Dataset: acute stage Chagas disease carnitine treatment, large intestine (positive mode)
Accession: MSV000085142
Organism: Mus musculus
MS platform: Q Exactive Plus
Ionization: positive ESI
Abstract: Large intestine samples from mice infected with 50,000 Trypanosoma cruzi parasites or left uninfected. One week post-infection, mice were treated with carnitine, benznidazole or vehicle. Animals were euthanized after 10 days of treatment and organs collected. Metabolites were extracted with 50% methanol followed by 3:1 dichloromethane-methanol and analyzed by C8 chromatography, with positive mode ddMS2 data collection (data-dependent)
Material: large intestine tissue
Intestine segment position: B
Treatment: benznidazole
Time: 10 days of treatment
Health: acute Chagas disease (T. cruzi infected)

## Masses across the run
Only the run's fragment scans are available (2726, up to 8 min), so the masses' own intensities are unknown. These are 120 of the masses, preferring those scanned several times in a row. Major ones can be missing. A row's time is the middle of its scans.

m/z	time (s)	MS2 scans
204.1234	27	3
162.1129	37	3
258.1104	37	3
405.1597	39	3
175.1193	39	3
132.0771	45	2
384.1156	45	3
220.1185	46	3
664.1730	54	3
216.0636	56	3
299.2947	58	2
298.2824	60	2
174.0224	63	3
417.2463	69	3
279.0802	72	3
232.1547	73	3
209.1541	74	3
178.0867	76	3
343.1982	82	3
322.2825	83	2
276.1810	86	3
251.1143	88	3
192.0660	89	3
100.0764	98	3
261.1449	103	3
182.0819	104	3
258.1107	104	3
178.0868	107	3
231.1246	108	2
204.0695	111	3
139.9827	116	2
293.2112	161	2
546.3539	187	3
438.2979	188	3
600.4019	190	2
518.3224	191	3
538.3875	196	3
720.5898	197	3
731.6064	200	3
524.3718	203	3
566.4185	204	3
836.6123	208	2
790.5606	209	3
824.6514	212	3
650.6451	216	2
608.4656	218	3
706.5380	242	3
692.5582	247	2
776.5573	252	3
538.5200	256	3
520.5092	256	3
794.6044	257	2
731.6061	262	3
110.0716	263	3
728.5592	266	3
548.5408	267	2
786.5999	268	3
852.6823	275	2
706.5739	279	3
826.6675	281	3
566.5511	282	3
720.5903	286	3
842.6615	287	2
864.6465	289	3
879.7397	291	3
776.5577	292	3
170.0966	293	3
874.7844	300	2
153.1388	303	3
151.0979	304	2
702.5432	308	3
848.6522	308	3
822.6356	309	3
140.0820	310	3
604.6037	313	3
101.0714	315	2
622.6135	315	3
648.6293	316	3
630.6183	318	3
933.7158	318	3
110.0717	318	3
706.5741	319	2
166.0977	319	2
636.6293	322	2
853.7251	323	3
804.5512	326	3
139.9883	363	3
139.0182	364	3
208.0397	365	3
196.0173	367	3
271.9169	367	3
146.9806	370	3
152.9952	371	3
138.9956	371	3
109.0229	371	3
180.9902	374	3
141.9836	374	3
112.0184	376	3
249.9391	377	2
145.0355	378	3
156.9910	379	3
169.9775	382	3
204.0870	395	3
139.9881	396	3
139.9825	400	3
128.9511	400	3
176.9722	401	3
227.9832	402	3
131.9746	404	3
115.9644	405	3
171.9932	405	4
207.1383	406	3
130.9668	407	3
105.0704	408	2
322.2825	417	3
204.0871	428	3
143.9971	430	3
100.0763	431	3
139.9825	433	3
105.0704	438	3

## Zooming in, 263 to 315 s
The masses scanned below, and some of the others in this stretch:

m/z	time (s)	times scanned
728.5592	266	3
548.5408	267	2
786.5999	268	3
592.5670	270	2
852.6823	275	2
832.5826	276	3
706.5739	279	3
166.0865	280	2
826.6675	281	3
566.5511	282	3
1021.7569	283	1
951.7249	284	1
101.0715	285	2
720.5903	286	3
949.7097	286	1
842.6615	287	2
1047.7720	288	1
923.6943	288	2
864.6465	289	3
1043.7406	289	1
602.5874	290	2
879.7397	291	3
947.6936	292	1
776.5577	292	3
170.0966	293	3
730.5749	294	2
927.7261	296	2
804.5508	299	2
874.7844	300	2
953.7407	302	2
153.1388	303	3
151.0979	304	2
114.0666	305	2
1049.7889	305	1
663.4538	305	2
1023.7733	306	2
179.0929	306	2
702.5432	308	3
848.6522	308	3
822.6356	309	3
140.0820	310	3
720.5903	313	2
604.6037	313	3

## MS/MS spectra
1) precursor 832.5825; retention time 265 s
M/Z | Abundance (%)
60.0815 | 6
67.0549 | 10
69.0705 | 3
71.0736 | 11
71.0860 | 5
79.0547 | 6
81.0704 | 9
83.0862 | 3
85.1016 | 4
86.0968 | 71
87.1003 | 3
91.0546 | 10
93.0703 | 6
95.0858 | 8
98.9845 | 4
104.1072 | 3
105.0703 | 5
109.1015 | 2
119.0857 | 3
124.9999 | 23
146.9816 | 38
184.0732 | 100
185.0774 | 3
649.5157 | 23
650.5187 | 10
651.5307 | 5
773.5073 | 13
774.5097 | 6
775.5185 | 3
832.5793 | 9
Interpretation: Tentative composition C46H84NNaO8P+. Likely class: Glycerophospholipids.
Peaks: 60.0815 C3H10N+ | 67.0549 C5H7+ | 71.0860 C5H11+ | 79.0547 C6H7+ | 81.0704 C6H9+ | 86.0968 C5H12N+ | 91.0546 C7H7+ | 93.0703 C7H9+ | 95.0858 C7H11+ | 105.0703 C8H9+ | 146.9816 C2H5NaO4P+ | 832.5793 precursor

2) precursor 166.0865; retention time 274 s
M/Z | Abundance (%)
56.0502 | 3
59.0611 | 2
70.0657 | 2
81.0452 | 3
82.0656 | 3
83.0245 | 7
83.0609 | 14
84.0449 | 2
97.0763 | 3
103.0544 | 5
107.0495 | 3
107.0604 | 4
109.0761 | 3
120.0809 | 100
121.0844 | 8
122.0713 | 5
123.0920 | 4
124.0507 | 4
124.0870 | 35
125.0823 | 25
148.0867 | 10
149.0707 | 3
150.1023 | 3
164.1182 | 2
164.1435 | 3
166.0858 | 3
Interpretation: [M+H]+ of C9H11NO2, probably Phenylalanine, NC(Cc1ccccc1)C(=O)O. Likely class: Carboxylic acids and derivatives.
Peaks: 103.0544 C8H7+ (CH5NO2 lost) | 120.0809 C8H10N+ phenylalanine immonium | 166.0858 precursor
Ranked candidates for C9H11NO2 [M+H]+: Phenylalanine, NC(Cc1ccccc1)C(=O)O (0.87) | none of these (0.13)

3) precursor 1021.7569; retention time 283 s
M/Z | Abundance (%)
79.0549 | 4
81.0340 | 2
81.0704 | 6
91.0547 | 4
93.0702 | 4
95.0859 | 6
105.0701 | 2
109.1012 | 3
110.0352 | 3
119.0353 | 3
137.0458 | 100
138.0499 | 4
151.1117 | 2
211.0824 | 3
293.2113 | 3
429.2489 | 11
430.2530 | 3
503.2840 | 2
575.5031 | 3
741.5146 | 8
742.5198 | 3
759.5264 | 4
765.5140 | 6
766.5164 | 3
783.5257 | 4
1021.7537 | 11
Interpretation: Small ions: 95.0859 C7H11+, 81.0704 C6H9+.

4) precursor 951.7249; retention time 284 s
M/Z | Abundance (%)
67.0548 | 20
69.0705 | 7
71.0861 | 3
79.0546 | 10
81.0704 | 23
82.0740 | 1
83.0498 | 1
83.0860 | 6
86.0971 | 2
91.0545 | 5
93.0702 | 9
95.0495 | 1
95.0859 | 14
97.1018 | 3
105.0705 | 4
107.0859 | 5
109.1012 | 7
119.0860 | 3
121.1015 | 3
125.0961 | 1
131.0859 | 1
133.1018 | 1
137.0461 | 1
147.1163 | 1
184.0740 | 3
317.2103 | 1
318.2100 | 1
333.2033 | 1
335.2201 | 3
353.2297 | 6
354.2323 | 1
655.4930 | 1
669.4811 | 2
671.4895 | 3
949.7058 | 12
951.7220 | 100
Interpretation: Small ions: 133.1018 C10H13+, 131.0859 C10H11+, 121.1015 C9H13+, 119.0860 C9H11+, 109.1012 C8H13+, 107.0859 C8H11+, 105.0705 C8H9+, 97.1018 C7H13+, 95.0859 C7H11+, 93.0702 C7H9+, 91.0545 C7H7+, 86.0971 C5H12N+, 83.0860 C6H11+, 81.0704 C6H9+, 79.0546 C6H7+, 71.0861 C5H11+, 69.0705 C5H9+, 67.0548 C5H7+. Often a marker: 91.0545 (benzyl or tropylium); isomers are possible.

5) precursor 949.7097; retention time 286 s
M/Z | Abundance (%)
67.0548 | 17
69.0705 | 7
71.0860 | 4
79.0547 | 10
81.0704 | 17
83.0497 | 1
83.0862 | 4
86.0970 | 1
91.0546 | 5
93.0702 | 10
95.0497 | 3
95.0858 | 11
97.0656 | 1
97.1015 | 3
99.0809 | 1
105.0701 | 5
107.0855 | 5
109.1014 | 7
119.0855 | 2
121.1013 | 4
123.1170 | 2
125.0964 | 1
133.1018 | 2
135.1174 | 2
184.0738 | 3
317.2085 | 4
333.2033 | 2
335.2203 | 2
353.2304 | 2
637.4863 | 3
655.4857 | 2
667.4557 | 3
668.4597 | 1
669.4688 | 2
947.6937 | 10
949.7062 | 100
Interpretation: Small ions: 135.1174 C10H15+, 133.1018 C10H13+, 125.0964 C8H13O+, 123.1170 C9H15+, 121.1013 C9H13+, 119.0855 C9H11+, 109.1014 C8H13+, 107.0855 C8H11+, 105.0701 C8H9+, 99.0809 C6H11O+, 97.1015 C7H13+, 97.0656 C6H9O+, 95.0858 C7H11+, 95.0497 C6H7O+, 93.0702 C7H9+, 91.0546 C7H7+, 86.0970 C5H12N+, 83.0862 C6H11+, 83.0497 C5H7O+, 81.0704 C6H9+, 79.0547 C6H7+, 71.0860 C5H11+, 69.0705 C5H9+, 67.0548 C5H7+. Often a marker: 91.0546 (benzyl or tropylium); isomers are possible.

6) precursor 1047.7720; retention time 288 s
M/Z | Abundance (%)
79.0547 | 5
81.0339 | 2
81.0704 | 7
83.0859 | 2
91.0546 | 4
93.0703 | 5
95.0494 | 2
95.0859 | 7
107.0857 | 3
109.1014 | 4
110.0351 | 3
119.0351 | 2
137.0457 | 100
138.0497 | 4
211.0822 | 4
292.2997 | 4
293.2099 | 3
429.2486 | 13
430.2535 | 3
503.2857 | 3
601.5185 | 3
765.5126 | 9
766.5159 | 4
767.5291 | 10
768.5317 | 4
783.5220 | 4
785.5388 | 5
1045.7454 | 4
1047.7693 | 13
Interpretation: Small ions: 95.0859 C7H11+, 81.0704 C6H9+.

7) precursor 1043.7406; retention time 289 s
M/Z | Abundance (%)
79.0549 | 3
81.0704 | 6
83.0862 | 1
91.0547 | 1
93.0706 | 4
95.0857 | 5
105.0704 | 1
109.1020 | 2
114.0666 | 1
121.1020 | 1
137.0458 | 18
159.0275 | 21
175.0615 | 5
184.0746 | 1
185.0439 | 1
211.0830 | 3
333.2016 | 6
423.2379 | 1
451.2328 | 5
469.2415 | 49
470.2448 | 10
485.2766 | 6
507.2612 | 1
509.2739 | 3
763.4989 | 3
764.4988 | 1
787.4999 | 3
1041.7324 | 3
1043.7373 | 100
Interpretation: Small ions: 95.0857 C7H11+, 93.0706 C7H9+, 81.0704 C6H9+, 79.0549 C6H7+.

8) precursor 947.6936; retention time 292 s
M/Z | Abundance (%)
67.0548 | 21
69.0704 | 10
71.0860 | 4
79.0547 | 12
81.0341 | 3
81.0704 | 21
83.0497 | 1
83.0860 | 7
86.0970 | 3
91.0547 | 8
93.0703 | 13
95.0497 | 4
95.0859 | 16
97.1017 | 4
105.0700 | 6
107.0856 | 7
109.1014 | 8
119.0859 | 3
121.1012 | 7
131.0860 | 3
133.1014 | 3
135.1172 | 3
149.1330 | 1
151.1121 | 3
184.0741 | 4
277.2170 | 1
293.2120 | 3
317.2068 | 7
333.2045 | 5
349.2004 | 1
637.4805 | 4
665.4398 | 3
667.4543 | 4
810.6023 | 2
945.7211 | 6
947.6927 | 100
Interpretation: Small ions: 151.1121 C10H15O+, 149.1330 C11H17+, 135.1172 C10H15+, 133.1014 C10H13+, 131.0860 C10H11+, 121.1012 C9H13+, 119.0859 C9H11+, 109.1014 C8H13+, 107.0856 C8H11+, 105.0700 C8H9+, 97.1017 C7H13+, 95.0859 C7H11+, 95.0497 C6H7O+, 93.0703 C7H9+, 91.0547 C7H7+, 86.0970 C5H12N+, 83.0860 C6H11+, 83.0497 C5H7O+, 81.0704 C6H9+, 81.0341 C5H5O+, 79.0547 C6H7+, 71.0860 C5H11+, 69.0704 C5H9+, 67.0548 C5H7+. Often a marker: 91.0547 (benzyl or tropylium); isomers are possible.

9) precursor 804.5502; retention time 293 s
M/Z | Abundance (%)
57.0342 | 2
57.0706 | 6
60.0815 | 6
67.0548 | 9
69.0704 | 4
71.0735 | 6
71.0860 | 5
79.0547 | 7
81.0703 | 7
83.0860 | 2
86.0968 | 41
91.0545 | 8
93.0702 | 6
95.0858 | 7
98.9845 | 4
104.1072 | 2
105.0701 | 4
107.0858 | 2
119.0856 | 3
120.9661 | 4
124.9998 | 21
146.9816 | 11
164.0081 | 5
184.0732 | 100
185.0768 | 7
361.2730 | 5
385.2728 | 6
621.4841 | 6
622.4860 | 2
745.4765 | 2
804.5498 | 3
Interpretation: Tentative composition C44H80NNaO8P+. Likely class: Glycerophospholipids.
Peaks: 57.0706 C4H9+ | 60.0815 C3H10N+ | 67.0548 C5H7+ | 69.0704 C5H9+ | 71.0860 C5H11+ | 79.0547 C6H7+ | 81.0703 C6H9+ | 86.0968 C5H12N+ | 91.0545 C7H7+ | 93.0702 C7H9+ | 95.0858 C7H11+ | 146.9816 C2H5NaO4P+ | 164.0081 C2H8NNaO4P+ | 804.5498 precursor

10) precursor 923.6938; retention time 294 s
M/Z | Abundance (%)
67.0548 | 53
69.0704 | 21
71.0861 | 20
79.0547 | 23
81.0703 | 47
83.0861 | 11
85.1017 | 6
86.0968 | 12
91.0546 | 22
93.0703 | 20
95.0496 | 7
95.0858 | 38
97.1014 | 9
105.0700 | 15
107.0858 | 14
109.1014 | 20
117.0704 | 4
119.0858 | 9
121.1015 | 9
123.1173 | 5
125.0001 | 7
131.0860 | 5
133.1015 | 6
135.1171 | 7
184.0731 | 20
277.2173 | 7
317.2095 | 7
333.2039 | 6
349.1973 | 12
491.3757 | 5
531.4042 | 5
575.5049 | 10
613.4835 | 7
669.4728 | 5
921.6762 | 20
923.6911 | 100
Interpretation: Small ions: 135.1171 C10H15+, 133.1015 C10H13+, 131.0860 C10H11+, 123.1173 C9H15+, 121.1015 C9H13+, 119.0858 C9H11+, 117.0704 C9H9+, 109.1014 C8H13+, 107.0858 C8H11+, 105.0700 C8H9+, 97.1014 C7H13+, 95.0858 C7H11+, 95.0496 C6H7O+, 93.0703 C7H9+, 91.0546 C7H7+, 86.0968 C5H12N+, 85.1017 C6H13+, 83.0861 C6H11+, 81.0703 C6H9+, 79.0547 C6H7+, 71.0861 C5H11+, 69.0704 C5H9+, 67.0548 C5H7+. Often a marker: 91.0546 (benzyl or tropylium); isomers are possible.

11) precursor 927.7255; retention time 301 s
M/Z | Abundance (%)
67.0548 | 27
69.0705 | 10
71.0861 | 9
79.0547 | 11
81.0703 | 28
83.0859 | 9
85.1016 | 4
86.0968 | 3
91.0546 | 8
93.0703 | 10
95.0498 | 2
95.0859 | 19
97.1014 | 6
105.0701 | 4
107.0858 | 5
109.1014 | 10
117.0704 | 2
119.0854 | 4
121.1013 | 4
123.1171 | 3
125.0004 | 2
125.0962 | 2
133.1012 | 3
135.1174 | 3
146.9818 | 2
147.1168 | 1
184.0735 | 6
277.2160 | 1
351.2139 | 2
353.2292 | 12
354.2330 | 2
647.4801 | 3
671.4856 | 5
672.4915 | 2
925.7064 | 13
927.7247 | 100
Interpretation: Small ions: 135.1174 C10H15+, 133.1012 C10H13+, 123.1171 C9H15+, 121.1013 C9H13+, 119.0854 C9H11+, 117.0704 C9H9+, 109.1014 C8H13+, 107.0858 C8H11+, 105.0701 C8H9+, 97.1014 C7H13+, 95.0859 C7H11+, 95.0498 C6H7O+, 93.0703 C7H9+, 91.0546 C7H7+, 86.0968 C5H12N+, 85.1016 C6H13+, 83.0859 C6H11+, 81.0703 C6H9+, 79.0547 C6H7+, 71.0861 C5H11+, 69.0705 C5H9+, 67.0548 C5H7+. Often a marker: 91.0546 (benzyl or tropylium); isomers are possible.

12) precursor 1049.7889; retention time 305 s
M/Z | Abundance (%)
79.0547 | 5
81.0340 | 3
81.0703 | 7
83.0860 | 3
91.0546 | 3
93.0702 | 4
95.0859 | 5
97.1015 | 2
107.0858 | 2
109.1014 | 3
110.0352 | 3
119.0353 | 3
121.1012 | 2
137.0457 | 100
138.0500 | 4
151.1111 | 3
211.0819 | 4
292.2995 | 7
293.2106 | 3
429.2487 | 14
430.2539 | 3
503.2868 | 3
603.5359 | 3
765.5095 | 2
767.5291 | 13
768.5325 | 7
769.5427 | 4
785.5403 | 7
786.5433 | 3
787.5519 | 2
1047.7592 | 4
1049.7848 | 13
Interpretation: Small ions: 95.0859 C7H11+, 81.0703 C6H9+.

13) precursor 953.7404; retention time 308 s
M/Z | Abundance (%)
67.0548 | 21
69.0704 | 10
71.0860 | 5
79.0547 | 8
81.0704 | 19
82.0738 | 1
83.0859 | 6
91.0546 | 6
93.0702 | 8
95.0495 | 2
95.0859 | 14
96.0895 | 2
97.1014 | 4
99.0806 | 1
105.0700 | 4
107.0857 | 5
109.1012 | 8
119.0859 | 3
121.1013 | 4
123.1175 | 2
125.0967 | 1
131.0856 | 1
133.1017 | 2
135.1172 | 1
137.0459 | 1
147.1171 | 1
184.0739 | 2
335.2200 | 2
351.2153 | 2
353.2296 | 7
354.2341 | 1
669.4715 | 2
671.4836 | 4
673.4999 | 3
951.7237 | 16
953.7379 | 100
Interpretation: Small ions: 133.1017 C10H13+, 125.0967 C8H13O+, 123.1175 C9H15+, 121.1013 C9H13+, 119.0859 C9H11+, 109.1012 C8H13+, 107.0857 C8H11+, 105.0700 C8H9+, 97.1014 C7H13+, 95.0859 C7H11+, 95.0495 C6H7O+, 93.0702 C7H9+, 91.0546 C7H7+, 83.0859 C6H11+, 81.0704 C6H9+, 79.0547 C6H7+, 71.0860 C5H11+, 69.0704 C5H9+, 67.0548 C5H7+. Often a marker: 91.0546 (benzyl or tropylium); isomers are possible.

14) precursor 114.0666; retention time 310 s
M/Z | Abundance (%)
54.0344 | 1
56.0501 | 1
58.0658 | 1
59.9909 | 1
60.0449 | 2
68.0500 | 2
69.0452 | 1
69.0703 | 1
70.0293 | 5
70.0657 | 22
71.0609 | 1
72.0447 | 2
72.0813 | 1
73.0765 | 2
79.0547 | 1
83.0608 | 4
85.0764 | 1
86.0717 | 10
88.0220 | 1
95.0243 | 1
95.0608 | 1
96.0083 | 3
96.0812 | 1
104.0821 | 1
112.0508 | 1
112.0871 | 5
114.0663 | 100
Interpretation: Composition C4H8N3O+; not identified further.

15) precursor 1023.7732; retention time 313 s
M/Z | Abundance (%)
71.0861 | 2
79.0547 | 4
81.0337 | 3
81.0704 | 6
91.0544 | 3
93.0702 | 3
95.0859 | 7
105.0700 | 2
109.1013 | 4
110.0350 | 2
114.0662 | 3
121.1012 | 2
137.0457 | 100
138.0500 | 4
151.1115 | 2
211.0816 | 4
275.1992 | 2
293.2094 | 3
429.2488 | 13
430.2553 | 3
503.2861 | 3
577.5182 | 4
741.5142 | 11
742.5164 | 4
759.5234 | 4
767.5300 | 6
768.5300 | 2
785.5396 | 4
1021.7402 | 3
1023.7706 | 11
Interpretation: Small ions: 95.0859 C7H11+, 81.0704 C6H9+.

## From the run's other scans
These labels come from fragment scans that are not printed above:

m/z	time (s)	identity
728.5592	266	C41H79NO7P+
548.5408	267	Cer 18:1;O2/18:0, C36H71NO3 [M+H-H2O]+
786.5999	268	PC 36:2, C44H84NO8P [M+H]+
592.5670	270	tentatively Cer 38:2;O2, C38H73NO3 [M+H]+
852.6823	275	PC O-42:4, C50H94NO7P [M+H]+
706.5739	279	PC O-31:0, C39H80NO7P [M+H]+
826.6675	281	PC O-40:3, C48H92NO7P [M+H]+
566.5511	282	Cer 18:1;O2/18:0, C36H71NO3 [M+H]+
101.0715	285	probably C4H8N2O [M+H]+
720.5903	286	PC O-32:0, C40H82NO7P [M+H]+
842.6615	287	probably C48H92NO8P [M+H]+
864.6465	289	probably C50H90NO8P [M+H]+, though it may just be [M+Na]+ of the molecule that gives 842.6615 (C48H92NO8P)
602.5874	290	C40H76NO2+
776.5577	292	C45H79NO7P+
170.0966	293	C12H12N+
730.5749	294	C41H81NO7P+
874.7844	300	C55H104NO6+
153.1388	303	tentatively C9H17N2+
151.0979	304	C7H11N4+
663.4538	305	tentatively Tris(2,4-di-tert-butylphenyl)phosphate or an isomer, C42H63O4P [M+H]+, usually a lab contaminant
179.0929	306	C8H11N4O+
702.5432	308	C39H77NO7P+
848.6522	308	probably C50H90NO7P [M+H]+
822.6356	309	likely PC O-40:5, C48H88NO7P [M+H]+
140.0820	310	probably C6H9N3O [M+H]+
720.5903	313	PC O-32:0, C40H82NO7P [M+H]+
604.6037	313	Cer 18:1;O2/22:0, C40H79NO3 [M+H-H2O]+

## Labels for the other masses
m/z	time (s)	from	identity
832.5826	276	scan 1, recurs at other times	tentatively C46H84NNaO8P+ (perhaps background, or a peak's tail)
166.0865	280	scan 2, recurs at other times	likely Phenylalanine, C9H11NO2 [M+H]+ (perhaps background, or a peak's tail)
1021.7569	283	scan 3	unknown
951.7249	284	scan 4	unknown
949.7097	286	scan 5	unknown
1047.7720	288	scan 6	unknown
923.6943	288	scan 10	unknown
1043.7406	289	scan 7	unknown
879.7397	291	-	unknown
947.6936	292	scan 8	unknown
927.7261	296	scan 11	unknown
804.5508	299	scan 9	tentatively C44H80NNaO8P+
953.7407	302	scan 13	unknown
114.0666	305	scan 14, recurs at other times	probably C4H8N3O+ (perhaps background, or a peak's tail)
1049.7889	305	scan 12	unknown
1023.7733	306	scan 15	unknown